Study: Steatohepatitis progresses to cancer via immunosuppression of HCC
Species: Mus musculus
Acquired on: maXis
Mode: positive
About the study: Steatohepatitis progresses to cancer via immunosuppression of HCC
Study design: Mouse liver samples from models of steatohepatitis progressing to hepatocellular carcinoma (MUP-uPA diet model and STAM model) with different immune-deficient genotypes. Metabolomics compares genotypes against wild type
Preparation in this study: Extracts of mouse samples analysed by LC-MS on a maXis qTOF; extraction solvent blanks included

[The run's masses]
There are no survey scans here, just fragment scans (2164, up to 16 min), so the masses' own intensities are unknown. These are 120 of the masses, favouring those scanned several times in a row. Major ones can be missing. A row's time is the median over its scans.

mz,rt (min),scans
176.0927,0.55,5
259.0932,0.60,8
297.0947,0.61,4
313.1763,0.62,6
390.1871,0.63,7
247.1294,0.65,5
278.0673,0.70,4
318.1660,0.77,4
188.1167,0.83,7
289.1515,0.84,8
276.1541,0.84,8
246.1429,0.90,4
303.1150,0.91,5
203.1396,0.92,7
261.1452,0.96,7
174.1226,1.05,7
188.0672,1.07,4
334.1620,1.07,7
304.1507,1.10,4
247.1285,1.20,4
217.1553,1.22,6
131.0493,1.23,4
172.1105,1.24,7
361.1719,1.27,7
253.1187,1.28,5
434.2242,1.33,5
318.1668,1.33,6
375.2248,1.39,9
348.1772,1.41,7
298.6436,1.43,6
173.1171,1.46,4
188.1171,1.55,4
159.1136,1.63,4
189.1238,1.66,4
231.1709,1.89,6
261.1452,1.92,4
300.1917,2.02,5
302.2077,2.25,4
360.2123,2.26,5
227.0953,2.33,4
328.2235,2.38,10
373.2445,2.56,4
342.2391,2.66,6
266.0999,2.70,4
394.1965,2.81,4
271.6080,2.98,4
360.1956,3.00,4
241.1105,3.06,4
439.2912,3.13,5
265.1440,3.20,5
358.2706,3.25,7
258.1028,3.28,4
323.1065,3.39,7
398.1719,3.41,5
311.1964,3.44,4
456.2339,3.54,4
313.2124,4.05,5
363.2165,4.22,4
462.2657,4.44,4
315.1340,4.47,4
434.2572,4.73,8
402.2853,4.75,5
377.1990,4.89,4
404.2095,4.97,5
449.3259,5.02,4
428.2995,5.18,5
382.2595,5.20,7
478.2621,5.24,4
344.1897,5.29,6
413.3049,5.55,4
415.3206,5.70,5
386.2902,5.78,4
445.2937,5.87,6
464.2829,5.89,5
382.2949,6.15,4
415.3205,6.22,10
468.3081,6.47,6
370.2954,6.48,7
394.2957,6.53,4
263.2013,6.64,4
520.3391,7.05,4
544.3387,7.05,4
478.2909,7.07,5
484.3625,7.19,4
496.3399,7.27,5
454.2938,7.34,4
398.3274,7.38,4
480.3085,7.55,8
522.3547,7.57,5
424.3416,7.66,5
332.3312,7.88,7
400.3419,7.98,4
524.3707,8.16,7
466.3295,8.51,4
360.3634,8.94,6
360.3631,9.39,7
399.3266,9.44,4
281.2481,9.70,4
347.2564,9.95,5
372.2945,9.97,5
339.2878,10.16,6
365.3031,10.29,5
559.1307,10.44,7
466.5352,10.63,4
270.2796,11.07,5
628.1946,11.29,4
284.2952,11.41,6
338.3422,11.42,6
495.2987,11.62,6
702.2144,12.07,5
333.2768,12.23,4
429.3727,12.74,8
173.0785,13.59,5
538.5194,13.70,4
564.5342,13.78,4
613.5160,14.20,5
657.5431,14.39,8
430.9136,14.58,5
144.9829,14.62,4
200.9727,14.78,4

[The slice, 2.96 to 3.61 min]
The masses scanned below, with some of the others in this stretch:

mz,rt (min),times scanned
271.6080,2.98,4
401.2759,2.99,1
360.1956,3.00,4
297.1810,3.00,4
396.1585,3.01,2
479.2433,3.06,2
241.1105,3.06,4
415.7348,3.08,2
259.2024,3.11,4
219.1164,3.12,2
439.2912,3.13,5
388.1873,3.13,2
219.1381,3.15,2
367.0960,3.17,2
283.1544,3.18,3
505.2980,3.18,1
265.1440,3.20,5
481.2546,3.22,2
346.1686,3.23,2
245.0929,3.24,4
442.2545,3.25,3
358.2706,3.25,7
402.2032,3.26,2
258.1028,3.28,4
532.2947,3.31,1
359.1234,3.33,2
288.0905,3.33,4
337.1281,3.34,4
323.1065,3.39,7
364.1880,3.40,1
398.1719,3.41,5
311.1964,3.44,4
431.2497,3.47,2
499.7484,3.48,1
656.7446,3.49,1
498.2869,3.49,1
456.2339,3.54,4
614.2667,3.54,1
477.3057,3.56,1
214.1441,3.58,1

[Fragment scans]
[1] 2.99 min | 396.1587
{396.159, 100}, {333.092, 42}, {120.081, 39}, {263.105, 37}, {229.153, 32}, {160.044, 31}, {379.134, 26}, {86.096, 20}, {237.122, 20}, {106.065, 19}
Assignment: Mass differences fit NH3 to 379.134. Candidate ion formulas, none certain: C18H26N3O5S+, score 0.67. Under C18H26N3O5S+: fragments: 379.134 C18H23N2O5S+, 333.092 C16H17N2O4S+, 237.122 C12H17N2O3+, 229.153 C11H21N2O3+, 160.044 C6H10NO2S+, 120.081 C8H10N+, 106.065 C7H8N+, 86.096 C5H12N+. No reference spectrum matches.

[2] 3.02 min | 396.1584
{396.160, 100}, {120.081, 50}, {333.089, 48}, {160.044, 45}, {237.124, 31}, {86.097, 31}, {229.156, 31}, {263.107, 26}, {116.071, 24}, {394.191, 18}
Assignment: Candidate ion formulas, none certain: C18H26N3O5S+, score 0.62. The first would be C18H25N3O5S as [M+H]+. Under C18H26N3O5S+: fragments: 333.089 C16H17N2O4S+, 263.107 C10H19N2O4S+, 237.124 C12H17N2O3+, 229.156 C11H21N2O3+, 160.044 C6H10NO2S+, 120.081 C8H10N+, 116.071 C5H10NO2+, 86.097 C5H12N+. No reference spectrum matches.

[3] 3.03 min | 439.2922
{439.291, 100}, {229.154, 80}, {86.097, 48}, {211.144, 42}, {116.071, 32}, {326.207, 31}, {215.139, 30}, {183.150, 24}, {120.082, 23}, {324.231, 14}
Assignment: Likely formula C22H38N4O5 ([M+H]+, ion C22H39N4O5+).
Fragment ions:
- 86.097 C5H12N+
- 116.071 C5H10NO2+
- 120.082 C8H10N+
- 183.150 C10H19N2O+
- 211.144 C11H19N2O2+
- 215.139 C10H19N2O3+
- 229.154 C11H21N2O3+
- 324.231 C17H30N3O3+
- 326.207 C16H28N3O4+
- 439.291 precursor

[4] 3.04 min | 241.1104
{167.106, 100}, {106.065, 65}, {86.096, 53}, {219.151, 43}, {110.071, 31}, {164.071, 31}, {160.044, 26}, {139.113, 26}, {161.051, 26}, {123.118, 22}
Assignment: Fragments with one fitting formula: 139.113 C9H15O+, 123.118 C9H15+, 86.096 C5H12N+. Often a marker: 86.096 (leucine or isoleucine immonium); isomers are possible. Formula: undetermined. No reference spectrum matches.

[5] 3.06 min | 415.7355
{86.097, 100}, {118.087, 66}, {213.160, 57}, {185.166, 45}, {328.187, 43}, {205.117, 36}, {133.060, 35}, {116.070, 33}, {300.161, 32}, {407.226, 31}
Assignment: Fragments with one fitting formula: 118.087 C5H12NO2+, 116.070 C5H10NO2+, 86.097 C5H12N+. Often a marker: 86.097 (leucine or isoleucine immonium); isomers are possible. Formula: undetermined. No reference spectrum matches.

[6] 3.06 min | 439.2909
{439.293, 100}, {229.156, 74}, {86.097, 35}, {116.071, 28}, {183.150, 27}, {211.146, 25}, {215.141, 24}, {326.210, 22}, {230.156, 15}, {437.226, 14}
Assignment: Likely formula C22H38N4O5 ([M+H]+, ion C22H39N4O5+). Likely class: Polypeptides. This scan alone may not settle the call.
Possible structures for C22H38N4O5 [M+H]+ (probability):
- 0.06 CCC(C)C(N)C(=O)N1CCCC1C(=O)NC(CC(C)C)C(=O)N1CCCC1C(=O)O (in silico)
- 0.06 CC(C)CC(N)C(=O)N1CCCC1C(=O)NC(CC(C)C)C(=O)N1CCCC1C(=O)O (in silico)
- 0.04 CCC(C)C(NC(=O)C1CCCN1C(=O)C(N)CC(C)C)C(=O)N1CCCC1C(=O)O (in silico)
- 0.84 other
Fragment ions:
- 86.097 C5H12N+
- 116.071 C5H10NO2+
- 183.150 C10H19N2O+
- 229.156 C11H21N2O3+
- 230.156 C15H20NO+
- 439.293 precursor

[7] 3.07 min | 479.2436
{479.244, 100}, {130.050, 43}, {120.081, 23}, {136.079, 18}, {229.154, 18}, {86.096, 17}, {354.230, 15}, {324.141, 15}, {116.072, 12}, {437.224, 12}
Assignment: Fragments with one fitting formula: 116.072 C5H10NO2+, 86.096 C5H12N+. Often a marker: 86.096 (leucine or isoleucine immonium); isomers are possible. Formula: undetermined. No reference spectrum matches.

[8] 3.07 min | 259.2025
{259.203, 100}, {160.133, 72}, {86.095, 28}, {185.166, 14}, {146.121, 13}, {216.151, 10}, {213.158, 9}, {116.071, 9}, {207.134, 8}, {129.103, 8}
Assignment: Likely formula C13H26N2O3 ([M+H]+, ion C13H27N2O3+). This scan alone may not settle the call.
Fragment ions:
- 86.095 C5H12N+
- 116.071 C5H10NO2+
- 129.103 C6H13N2O+
- 160.133 C8H18NO2+ (C5H9NO lost)
- 185.166 C10H21N2O+ (C3H6O2 lost)
- 259.203 precursor

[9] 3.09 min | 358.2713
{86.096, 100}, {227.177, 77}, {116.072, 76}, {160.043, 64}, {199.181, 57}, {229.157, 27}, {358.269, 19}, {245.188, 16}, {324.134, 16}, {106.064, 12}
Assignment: Likely formula C18H35N3O4 ([M+H]+, ion C18H36N3O4+). This scan alone may not settle the call.
Fragment ions:
- 86.096 C5H12N+
- 106.064 C7H8N+
- 116.072 C5H10NO2+
- 199.181 C11H23N2O+
- 227.177 C12H23N2O2+
- 245.188 C12H25N2O3+
- 358.269 precursor

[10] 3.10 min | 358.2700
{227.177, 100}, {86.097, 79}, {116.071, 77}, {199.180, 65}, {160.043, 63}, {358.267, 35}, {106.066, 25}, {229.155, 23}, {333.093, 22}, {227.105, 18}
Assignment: Likely formula C18H35N3O4 ([M+H]+, ion C18H36N3O4+).
Fragment ions:
- 86.097 C5H12N+
- 106.066 C7H8N+
- 116.071 C5H10NO2+
- 199.180 C11H23N2O+
- 227.177 C12H23N2O2+
- 229.155 C11H21N2O3+
- 358.267 precursor

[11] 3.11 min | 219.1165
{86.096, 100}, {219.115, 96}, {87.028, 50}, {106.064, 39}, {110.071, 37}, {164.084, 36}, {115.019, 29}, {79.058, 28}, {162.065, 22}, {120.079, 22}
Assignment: Fragments with one fitting formula: 86.096 C5H12N+. Often a marker: 86.096 (leucine or isoleucine immonium); isomers are possible. Candidate ion formulas, none certain: C9H19N2O2S+, score 0.15. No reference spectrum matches.

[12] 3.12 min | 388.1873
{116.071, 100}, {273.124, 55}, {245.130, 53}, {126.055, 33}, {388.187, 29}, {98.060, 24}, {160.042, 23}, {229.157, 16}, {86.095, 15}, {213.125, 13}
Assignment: Likely formula C20H25N3O5 ([M+H]+, ion C20H26N3O5+).
Possible structures for C20H25N3O5 [M+H]+ (probability):
- 0.20 O=CN1CCCC1C(=O)NC(Cc1ccccc1)C(=O)N1CCCC1C(=O)O (in silico)
- 0.80 other
Fragment ions:
- 86.095 C5H12N+
- 98.060 C5H8NO+
- 116.071 C5H10NO2+
- 126.055 C6H8NO2+
- 213.125 C10H17N2O3+
- 245.130 C14H17N2O2+
- 273.124 C15H17N2O3+
- 388.187 precursor

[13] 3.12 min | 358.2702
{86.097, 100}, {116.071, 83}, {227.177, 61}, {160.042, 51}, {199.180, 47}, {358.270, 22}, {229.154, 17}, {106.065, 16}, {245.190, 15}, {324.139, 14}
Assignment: Likely formula C18H35N3O4 ([M+H]+, ion C18H36N3O4+). This scan alone may not settle the call.
Fragment ions:
- 86.097 C5H12N+
- 106.065 C7H8N+
- 116.071 C5H10NO2+
- 199.180 C11H23N2O+
- 227.177 C12H23N2O2+
- 229.154 C11H21N2O3+
- 245.190 C17H25O+
- 358.270 precursor

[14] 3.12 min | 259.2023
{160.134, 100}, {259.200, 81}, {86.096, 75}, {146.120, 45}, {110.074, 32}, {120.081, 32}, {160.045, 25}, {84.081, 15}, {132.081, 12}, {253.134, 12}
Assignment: Tentative composition C13H27N2O3+.
Fragment ions:
- 84.081 C5H10N+
- 86.096 C5H12N+
- 120.081 C8H10N+
- 132.081 C9H10N+
- 160.134 C8H18NO2+ (C5H9NO lost)
- 259.200 precursor

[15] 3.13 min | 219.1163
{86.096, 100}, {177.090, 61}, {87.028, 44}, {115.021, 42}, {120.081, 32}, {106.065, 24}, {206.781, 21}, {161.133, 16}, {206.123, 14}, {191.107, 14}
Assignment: Fragments with one fitting formula: 86.096 C5H12N+. Often a marker: 86.096 (leucine or isoleucine immonium); isomers are possible. Formula: undetermined. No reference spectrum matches.

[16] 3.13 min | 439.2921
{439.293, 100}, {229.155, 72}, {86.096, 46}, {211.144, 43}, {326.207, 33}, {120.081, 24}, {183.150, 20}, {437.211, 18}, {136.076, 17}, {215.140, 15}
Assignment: Tentative composition C22H39N4O5+.
Possible structures for C22H38N4O5 [M+H]+ (probability):
- 0.06 CC(C)CC(N)C(=O)N1CCCC1C(=O)N1CCCC1C(=O)NC(CC(C)C)C(=O)O
- 0.04 CCC(C)C(NC(=O)C1CCCN1C(=O)C1CCCN1C(=O)C(N)CC(C)C)C(=O)O (in silico)
- 0.90 other
Fragment ions:
- 86.096 C5H12N+
- 120.081 C8H10N+
- 136.076 C8H10NO+
- 183.150 C10H19N2O+
- 211.144 C11H19N2O2+
- 215.140 C10H19N2O3+
- 229.155 C11H21N2O3+
- 326.207 C16H28N3O4+
- 439.293 precursor

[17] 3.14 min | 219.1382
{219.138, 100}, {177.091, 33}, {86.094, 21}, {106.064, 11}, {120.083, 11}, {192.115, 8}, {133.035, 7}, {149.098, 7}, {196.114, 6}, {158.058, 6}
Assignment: Tentative composition C14H19O2+.

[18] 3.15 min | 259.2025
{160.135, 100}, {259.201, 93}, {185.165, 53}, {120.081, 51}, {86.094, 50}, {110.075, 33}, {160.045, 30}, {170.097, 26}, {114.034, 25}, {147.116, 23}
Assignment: Tentative composition C13H27N2O3+. This scan alone may not settle the call. Much of the strong signal is not assigned to this ion.

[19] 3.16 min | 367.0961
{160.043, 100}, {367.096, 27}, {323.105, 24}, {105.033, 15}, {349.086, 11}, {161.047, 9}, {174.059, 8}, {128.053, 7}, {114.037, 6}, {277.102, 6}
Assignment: Likely formula C16H18N2O6S ([M+H]+, ion C16H19N2O6S+).
Possible structures for C16H18N2O6S [M+H]+ (probability):
- 0.15 CC1(C)SC(C(NC(=O)C(=O)c2ccccc2)C(=O)O)NC1C(=O)O (in silico)
- 0.06 CC1(C)SC(C(=O)C(NC(=O)c2ccccc2)C(=O)O)NC1C(=O)O (in silico)
- 0.79 other
Fragment ions:
- 105.033 C7H5O+
- 114.037 C5H8NS+
- 128.053 C6H10NS+
- 160.043 C6H10NO2S+
- 174.059 C7H12NO2S+
- 277.102 C14H17N2O2S+ (C2H2O4 lost)
- 323.105 C15H19N2O4S+ (CO2 lost)
- 349.086 C16H17N2O5S+ (H2O lost)
- 367.096 precursor

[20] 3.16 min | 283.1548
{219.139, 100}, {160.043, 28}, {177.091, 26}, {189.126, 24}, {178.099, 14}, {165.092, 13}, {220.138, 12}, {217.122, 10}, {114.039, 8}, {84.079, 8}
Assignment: Likely formula C15H22O5 ([M+H]+, ion C15H23O5+).
Fragment ions:
- 165.092 C10H13O2+
- 177.091 C11H13O2+
- 189.126 C13H17O+ (C2H6O4 lost)
- 217.122 C14H17O2+
- 219.139 C14H19O2+ (CH2O2 + H2O lost)

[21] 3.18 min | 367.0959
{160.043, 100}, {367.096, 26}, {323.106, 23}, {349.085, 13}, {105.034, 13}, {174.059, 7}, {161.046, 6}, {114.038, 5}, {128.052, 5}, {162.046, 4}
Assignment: Likely formula C16H18N2O6S ([M+H]+, ion C16H19N2O6S+).
Possible structures for C16H18N2O6S [M+H]+ (probability):
- 0.15 CC1(C)SC(C(NC(=O)C(=O)c2ccccc2)C(=O)O)NC1C(=O)O (in silico)
- 0.06 CC1(C)SC(C(=O)C(NC(=O)c2ccccc2)C(=O)O)NC1C(=O)O (in silico)
- 0.79 other
Fragment ions:
- 105.034 C7H5O+
- 114.038 C5H8NS+
- 128.052 C6H10NS+
- 160.043 C6H10NO2S+
- 174.059 C7H12NO2S+
- 323.106 C15H19N2O4S+ (CO2 lost)
- 349.085 C16H17N2O5S+ (H2O lost)
- 367.096 precursor

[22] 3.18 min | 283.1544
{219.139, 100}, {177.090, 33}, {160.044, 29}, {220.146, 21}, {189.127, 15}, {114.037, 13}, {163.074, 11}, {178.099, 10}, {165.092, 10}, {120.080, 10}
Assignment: Likely formula C15H22O5 ([M+H]+, ion C15H23O5+).
Fragment ions:
- 163.074 C10H11O2+
- 165.092 C10H13O2+
- 177.090 C11H13O2+
- 189.127 C13H17O+ (C2H6O4 lost)
- 219.139 C14H19O2+ (CH2O2 + H2O lost)

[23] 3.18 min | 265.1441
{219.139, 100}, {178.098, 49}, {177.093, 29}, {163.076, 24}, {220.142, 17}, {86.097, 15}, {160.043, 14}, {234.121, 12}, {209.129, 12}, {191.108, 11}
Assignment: Elutes with scan 20, and the two masses fit one molecule, C15H22O5, as [M+H]+ there and [M+H-H2O]+ here. From this scan alone: Mass differences fit CH2O2 to 219.139. Fragments with one fitting formula: 86.097 C5H12N+. Often a marker: 86.097 (leucine or isoleucine immonium); isomers are possible. Formula: undetermined. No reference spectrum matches.

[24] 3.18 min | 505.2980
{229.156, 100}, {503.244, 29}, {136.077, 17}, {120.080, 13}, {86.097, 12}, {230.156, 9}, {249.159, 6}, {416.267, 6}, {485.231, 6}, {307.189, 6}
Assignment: [M+H]+ of C26H40N4O6; a weak lead is CCC(C)C(NC(=O)C1CCCN1C(=O)C(NC(=O)C(N)Cc1ccc(O)cc1)C(C)CC)C(=O)O or something close to it. This scan alone may not settle the call.
Possible structures for C26H40N4O6 [M+H]+ (probability):
- 0.27 CCC(C)C(NC(=O)C1CCCN1C(=O)C(NC(=O)C(N)Cc1ccc(O)cc1)C(C)CC)C(=O)O
- 0.73 other
Fragment ions:
- 86.097 C5H12N+
- 120.080 C8H10N+
- 136.077 C8H10NO+
- 229.156 C11H21N2O3+
- 230.156 C15H20NO+

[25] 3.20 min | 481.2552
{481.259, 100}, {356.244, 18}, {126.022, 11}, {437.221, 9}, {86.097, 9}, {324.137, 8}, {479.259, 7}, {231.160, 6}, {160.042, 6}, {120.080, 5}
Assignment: Fragments with one fitting formula: 86.097 C5H12N+. Often a marker: 86.097 (leucine or isoleucine immonium); isomers are possible. Formula: undetermined. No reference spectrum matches.

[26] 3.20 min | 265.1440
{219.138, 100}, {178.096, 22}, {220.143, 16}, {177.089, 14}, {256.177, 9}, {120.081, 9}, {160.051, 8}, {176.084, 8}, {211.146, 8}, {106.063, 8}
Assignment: Elutes with scan 20, and together they fit one molecule, C15H22O5, as [M+H]+ there and [M+H-H2O]+ here. So this ion is probably C15H21O4+.
Fragment ions:
- 219.138 C14H19O2+ (CH2O2 lost)

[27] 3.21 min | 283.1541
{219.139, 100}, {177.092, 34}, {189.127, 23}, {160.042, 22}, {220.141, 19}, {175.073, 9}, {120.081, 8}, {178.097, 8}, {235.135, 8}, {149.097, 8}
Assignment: Likely formula C15H22O5 ([M+H]+, ion C15H23O5+).
Fragment ions:
- 149.097 C10H13O+
- 177.092 C11H13O2+
- 189.127 C13H17O+ (C2H6O4 lost)
- 219.139 C14H19O2+ (CH2O2 + H2O lost)
- 235.135 C14H19O3+ (CH4O2 lost)

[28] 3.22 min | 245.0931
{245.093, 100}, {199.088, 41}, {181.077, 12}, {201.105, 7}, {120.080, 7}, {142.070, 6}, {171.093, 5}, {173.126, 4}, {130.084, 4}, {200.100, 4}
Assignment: Tentative composition C13H13N2O3+.
Fragment ions:
- 120.080 C8H10N+
- 171.093 C11H11N2+ (C2H2O3 lost)
- 181.077 C12H9N2+ (CH2O2 + H2O lost)
- 199.088 C12H11N2O+ (CH2O2 lost)
- 201.105 C12H13N2O+ (CO2 lost)
- 245.093 precursor

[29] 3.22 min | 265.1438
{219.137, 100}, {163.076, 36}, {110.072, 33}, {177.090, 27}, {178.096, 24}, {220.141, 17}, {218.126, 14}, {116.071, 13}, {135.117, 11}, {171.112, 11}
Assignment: Elutes with scan 20, and the two masses fit one molecule, C15H22O5, as [M+H]+ there and [M+H-H2O]+ here. The ion is then C15H21O4+.
Fragment ions:
- 135.117 C10H15+
- 163.076 C10H11O2+
- 177.090 C11H13O2+ (C4H8O2 lost)
- 219.137 C14H19O2+ (CH2O2 lost)

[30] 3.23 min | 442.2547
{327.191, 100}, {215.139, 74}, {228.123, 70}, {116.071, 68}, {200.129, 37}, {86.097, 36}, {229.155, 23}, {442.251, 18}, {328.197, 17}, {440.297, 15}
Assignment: [M+H]+ of C21H35N3O7; a weak lead is COC(=O)CCC(=O)NC(CC(C)C)C(=O)NC(C(=O)N1CCCC1C(=O)O)C(C)C or something close to it.
Possible structures for C21H35N3O7 [M+H]+ (probability):
- 0.11 COC(=O)CCC(=O)NC(CC(C)C)C(=O)NC(C(=O)N1CCCC1C(=O)O)C(C)C
- 0.03 CC(C)CC(NC(=O)CCCC(=O)O)C(=O)NC(C(=O)N1CCCC1C(=O)O)C(C)C (in silico)
- 0.86 other
Fragment ions:
- 86.097 C5H12N+
- 116.071 C5H10NO2+
- 200.129 C10H18NO3+
- 215.139 C10H19N2O3+
- 228.123 C11H18NO4+
- 229.155 C11H21N2O3+
- 327.191 C16H27N2O5+
- 442.251 precursor

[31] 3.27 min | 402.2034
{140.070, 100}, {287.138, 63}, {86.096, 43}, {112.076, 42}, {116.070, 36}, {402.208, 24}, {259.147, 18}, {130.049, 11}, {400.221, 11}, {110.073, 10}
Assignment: Likely formula C21H27N3O5 ([M+H]+, ion C21H28N3O5+).
Possible structures for C21H27N3O5 [M+H]+ (probability):
- 0.23 CC(=O)N1CCCC1C(=O)NC(Cc1ccccc1)C(=O)N1CCCC1C(=O)O (in silico)
- 0.77 other
Fragment ions:
- 86.096 C5H12N+
- 112.076 C6H10NO+
- 116.070 C5H10NO2+
- 130.049 C5H8NO3+
- 140.070 C7H10NO2+
- 287.138 C16H19N2O3+
- 402.208 precursor

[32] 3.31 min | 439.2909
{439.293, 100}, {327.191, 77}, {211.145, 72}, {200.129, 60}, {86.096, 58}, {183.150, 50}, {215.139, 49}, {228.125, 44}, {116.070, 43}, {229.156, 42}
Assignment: Likely formula C22H38N4O5 ([M+H]+, ion C22H39N4O5+). Likely class: Polypeptides.
Fragment ions:
- 86.096 C5H12N+
- 116.070 C5H10NO2+
- 183.150 C10H19N2O+
- 200.129 C10H18NO3+
- 211.145 C11H19N2O2+
- 215.139 C10H19N2O3+
- 228.125 C11H18NO4+
- 229.156 C11H21N2O3+
- 327.191 C16H27N2O5+
- 439.293 precursor

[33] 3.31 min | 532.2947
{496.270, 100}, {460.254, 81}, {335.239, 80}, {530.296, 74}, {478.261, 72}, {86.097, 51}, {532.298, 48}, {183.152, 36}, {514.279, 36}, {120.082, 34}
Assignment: Likely formula C26H45NO8S ([M+H]+, ion C26H46NO8S+). Likely class: Steroids and steroid derivatives.
Fragment ions:
- 86.097 C5H12N+
- 120.082 C8H10N+
- 460.254 C26H38NO4S+
- 478.261 C26H40NO5S+ (3 H2O lost)
- 496.270 C26H42NO6S+ (2 H2O lost)
- 514.279 C26H44NO7S+ (H2O lost)
- 532.298 precursor

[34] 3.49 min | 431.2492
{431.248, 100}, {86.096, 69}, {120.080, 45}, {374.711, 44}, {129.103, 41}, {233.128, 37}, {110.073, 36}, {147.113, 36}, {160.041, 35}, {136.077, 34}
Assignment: Tentative composition C19H35N4O7+. This spectrum alone may not be enough to confirm it.
Fragment ions:
- 86.096 C5H12N+
- 110.073 C5H8N3+
- 120.080 C8H10N+
- 129.103 C6H13N2O+
- 136.077 C8H10NO+
- 147.113 C6H15N2O2+
- 160.041 C9H6NO2+
- 233.128 C13H17N2O2+
- 431.248 precursor

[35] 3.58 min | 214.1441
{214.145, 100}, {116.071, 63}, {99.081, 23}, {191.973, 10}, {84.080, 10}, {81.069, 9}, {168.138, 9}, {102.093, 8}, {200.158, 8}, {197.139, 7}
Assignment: Likely formula C11H19NO3 ([M+H]+, ion C11H20NO3+). Likely class: Carboxylic acids and derivatives.
Possible structures for C11H19NO3 [M+H]+ (probability):
- 0.36 1-hexanoylpyrrolidine-2-carboxylic acid, CCCCCC(=O)N1CCCC1C(=O)O
- 0.64 other
Fragment ions:
- 81.069 C6H9+
- 84.080 C5H10N+
- 99.081 C6H11O+
- 102.093 C5H12NO+
- 116.071 C5H10NO2+ (C6H10O lost)
- 168.138 C10H18NO+ (CH2O2 lost)
- 214.145 precursor

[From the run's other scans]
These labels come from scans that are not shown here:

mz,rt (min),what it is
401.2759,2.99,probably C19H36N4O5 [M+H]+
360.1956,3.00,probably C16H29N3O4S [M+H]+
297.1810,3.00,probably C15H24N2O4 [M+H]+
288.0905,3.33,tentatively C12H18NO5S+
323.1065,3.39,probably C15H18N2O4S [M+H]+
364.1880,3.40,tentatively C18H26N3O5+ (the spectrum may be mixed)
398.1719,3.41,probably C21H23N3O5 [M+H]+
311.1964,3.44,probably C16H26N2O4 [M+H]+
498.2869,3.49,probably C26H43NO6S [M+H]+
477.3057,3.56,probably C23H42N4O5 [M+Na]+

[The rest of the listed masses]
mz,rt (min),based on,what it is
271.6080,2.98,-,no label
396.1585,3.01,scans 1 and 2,no label
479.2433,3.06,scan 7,no label
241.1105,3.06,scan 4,no label
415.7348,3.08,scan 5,no label
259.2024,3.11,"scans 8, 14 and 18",probably C13H26N2O3 [M+H]+
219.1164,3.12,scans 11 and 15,no label
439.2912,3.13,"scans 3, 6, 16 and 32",probably C22H38N4O5 [M+H]+
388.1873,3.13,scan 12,probably C20H25N3O5 [M+H]+
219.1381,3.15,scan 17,tentatively C14H19O2+
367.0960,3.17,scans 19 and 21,probably C16H18N2O6S [M+H]+
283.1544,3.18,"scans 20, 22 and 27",probably C15H22O5 [M+H]+
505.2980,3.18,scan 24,"tentatively CCC(C)C(NC(=O)C1CCCN1C(=O)C(NC(=O)C(N)Cc1ccc(O)cc1)C(C)CC)C(=O)O or an isomer, C26H40N4O6 [M+H]+"
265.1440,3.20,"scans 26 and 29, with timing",probably [M+H-H2O]+ of the molecule that gives 283.1544 (C15H22O5)
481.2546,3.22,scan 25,no label
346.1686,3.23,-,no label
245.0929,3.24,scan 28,tentatively C13H13N2O3+
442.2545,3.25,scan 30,"tentatively COC(=O)CCC(=O)NC(CC(C)C)C(=O)NC(C(=O)N1CCCC1C(=O)O)C(C)C or an isomer, C21H35N3O7 [M+H]+"
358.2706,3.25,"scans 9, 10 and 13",probably C18H35N3O4 [M+H]+
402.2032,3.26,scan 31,probably C21H27N3O5 [M+H]+
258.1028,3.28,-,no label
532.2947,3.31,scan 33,probably C26H45NO8S [M+H]+
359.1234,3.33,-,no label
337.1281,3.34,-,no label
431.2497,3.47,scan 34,tentatively C19H35N4O7+
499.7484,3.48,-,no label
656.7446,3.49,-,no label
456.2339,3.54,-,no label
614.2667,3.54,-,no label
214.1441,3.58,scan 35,probably C11H19NO3 [M+H]+

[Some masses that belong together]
- At 3.18 min, 2 masses probably come from one molecule, C15H22O5: 283.1544 [M+H]+ and 265.1440 [M+H-H2O]+.